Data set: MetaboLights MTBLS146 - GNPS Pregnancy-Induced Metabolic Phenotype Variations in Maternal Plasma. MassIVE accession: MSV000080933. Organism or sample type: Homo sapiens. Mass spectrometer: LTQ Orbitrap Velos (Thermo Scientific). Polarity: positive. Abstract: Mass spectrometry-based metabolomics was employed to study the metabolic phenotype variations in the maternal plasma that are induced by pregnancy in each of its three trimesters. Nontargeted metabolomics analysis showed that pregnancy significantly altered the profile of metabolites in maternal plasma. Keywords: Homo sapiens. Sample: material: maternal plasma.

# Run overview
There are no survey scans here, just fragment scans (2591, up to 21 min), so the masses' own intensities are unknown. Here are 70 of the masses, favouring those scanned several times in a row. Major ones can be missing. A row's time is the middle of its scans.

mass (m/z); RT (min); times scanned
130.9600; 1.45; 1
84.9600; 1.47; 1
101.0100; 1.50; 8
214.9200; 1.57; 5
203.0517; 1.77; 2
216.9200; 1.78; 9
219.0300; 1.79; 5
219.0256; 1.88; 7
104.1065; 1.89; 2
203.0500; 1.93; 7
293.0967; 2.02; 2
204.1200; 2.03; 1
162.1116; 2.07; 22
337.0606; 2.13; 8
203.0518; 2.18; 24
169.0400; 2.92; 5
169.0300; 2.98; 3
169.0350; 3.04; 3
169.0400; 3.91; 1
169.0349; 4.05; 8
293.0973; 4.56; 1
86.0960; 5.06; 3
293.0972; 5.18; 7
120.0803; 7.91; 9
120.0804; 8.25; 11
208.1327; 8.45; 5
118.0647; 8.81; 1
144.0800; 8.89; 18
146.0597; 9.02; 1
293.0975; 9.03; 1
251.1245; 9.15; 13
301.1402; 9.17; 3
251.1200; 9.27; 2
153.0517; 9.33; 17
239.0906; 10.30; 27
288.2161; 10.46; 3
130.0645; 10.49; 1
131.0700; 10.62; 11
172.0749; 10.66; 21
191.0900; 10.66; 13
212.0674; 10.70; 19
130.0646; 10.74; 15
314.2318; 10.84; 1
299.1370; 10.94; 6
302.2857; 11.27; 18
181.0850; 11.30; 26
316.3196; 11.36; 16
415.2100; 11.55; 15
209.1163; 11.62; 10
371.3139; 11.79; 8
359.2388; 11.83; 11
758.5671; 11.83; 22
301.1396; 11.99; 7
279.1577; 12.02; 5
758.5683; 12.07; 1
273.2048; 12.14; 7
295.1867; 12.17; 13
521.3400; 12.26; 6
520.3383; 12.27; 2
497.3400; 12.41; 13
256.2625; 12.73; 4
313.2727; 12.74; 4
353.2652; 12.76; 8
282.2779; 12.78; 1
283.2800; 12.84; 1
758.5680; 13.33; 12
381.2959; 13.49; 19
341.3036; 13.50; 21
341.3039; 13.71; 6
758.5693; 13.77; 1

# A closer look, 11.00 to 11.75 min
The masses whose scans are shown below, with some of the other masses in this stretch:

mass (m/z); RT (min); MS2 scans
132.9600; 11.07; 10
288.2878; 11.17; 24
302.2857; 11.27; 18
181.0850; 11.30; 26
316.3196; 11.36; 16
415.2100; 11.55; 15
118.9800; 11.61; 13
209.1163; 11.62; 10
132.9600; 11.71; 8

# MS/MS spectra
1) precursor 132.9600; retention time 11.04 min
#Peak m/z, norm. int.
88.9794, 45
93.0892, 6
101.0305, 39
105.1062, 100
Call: Likely inorganic or metal-containing ion. A better scan would help confirm this. Estimated probability 0.78.

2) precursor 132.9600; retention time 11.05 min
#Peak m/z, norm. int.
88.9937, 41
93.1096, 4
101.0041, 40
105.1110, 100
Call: Likely inorganic or metal-containing ion. A better scan would help confirm this. Estimated probability 0.78.

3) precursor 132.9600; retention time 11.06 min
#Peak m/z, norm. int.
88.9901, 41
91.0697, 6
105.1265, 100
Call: Likely inorganic or metal-containing ion. A better scan would help confirm this. Estimated probability 0.78.

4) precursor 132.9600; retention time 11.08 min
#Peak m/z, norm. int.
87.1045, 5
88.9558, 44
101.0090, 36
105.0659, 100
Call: Likely inorganic or metal-containing ion. A better scan would help confirm this. Estimated probability 0.78.

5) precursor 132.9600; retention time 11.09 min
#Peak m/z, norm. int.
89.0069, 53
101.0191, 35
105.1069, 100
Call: Likely inorganic or metal-containing ion. A better scan would help confirm this. Estimated probability 0.78.

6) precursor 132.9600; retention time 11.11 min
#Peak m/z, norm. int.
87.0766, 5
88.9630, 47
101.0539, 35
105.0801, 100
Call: Likely inorganic or metal-containing ion. A better scan would help confirm this. Estimated probability 0.78.

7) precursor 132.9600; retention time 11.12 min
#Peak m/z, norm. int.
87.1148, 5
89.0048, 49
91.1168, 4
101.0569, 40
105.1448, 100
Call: Likely inorganic or metal-containing ion. A better scan would help confirm this. Estimated probability 0.78.

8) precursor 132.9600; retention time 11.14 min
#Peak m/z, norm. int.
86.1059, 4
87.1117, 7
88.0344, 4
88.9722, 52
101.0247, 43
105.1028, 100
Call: Likely inorganic or metal-containing ion. A better scan would help confirm this. Estimated probability 0.78.

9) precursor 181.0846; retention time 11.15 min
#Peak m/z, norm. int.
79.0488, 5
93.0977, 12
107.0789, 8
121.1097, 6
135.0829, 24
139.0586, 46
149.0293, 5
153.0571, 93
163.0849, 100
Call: Best ion formula, uncertain: C10H13O3+. A better scan would help confirm this. Some main peaks are unassigned, so the spectrum may be mixed.

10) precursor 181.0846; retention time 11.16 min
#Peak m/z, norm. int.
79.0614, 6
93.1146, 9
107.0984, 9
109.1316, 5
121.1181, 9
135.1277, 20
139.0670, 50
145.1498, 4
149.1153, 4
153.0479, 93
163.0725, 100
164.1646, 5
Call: Best ion formula, uncertain: C10H13O3+. A better scan would help confirm this. Some main peaks are unassigned, so the spectrum may be mixed.

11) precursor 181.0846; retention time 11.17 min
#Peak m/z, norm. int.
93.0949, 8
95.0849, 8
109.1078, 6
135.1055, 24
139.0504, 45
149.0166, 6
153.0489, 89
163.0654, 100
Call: Best ion formula, uncertain: C10H13O3+. A better scan would help confirm this. Some main peaks are unassigned, so the spectrum may be mixed.

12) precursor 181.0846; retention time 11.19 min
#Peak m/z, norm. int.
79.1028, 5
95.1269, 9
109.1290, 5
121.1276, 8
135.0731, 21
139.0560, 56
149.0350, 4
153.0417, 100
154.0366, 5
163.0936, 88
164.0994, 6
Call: Best ion formula, uncertain: C10H13O3+. A better scan would help confirm this. Some main peaks are unassigned, so the spectrum may be mixed.

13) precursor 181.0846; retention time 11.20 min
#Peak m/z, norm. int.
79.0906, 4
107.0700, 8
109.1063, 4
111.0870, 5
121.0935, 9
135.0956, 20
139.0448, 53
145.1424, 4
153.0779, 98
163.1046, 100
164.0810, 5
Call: Best ion formula, uncertain: C10H13O3+. A better scan would help confirm this. Some main peaks are unassigned, so the spectrum may be mixed.

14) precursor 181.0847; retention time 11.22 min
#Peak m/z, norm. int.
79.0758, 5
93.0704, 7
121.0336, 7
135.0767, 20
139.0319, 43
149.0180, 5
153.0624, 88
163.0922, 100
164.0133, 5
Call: Best ion formula, uncertain: C10H13O3+. A better scan would help confirm this. Some main peaks are unassigned, so the spectrum may be mixed.

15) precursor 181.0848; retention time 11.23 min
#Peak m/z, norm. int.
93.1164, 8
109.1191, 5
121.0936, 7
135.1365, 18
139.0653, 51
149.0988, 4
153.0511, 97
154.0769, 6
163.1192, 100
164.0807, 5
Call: Best ion formula, uncertain: C10H13O3+. A better scan would help confirm this. Some main peaks are unassigned, so the spectrum may be mixed.

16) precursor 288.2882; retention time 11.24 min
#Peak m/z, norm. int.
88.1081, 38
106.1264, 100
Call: Best ion formula, uncertain: C17H38NO2+. A better scan would help confirm this. Some main peaks are unassigned, so the spectrum may be mixed.

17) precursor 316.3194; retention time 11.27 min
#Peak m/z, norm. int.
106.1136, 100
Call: Best ion formula, uncertain: C19H42NO2+. A better scan would help confirm this. Some main peaks are unassigned, so the spectrum may be mixed.

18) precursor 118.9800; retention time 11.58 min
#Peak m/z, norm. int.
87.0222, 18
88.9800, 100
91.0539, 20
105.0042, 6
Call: Likely inorganic or metal-containing ion. A better scan would help confirm this. Estimated probability 0.78.

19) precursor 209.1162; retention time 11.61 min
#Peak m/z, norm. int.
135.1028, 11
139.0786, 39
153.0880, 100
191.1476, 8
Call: Best ion formula, uncertain: C12H17O3+. A better scan would help confirm this. Some main peaks are unassigned, so the spectrum may be mixed.

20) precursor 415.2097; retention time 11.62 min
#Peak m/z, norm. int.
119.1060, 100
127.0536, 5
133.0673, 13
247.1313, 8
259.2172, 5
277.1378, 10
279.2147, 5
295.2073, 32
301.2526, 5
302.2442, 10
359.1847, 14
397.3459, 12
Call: Best ion formula, uncertain: C24H31O6+. A better scan would help confirm this. Estimated probability 0.76.
Annotated peaks: 119.1060 = C6H15O2+; 127.0536 = C10H7+; 247.1313 = C15H19O3+; 295.2073 = C21H27O+; 359.1847 = C21H27O5+ (C3H4O lost)

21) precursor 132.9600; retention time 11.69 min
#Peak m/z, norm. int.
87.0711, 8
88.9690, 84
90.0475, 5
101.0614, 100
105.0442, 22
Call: Likely inorganic or metal-containing ion. A better scan would help confirm this. Estimated probability 0.78.

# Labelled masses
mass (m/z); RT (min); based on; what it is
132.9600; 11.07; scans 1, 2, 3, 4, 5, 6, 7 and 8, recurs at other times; probably an inorganic or metal-containing ion (perhaps background, or a peak's tail)
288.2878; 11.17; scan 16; tentatively C17H38NO2+ (the spectrum may be mixed)
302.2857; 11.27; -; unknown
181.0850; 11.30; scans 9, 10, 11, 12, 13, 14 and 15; tentatively C10H13O3+ (the spectrum may be mixed)
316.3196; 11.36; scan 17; tentatively C19H42NO2+ (the spectrum may be mixed)
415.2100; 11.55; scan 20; tentatively C24H31O6+
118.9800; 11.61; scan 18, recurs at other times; probably an inorganic or metal-containing ion (perhaps background, or a peak's tail)
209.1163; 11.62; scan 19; tentatively C12H17O3+ (the spectrum may be mixed)
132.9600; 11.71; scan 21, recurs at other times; probably an inorganic or metal-containing ion (perhaps background, or a peak's tail)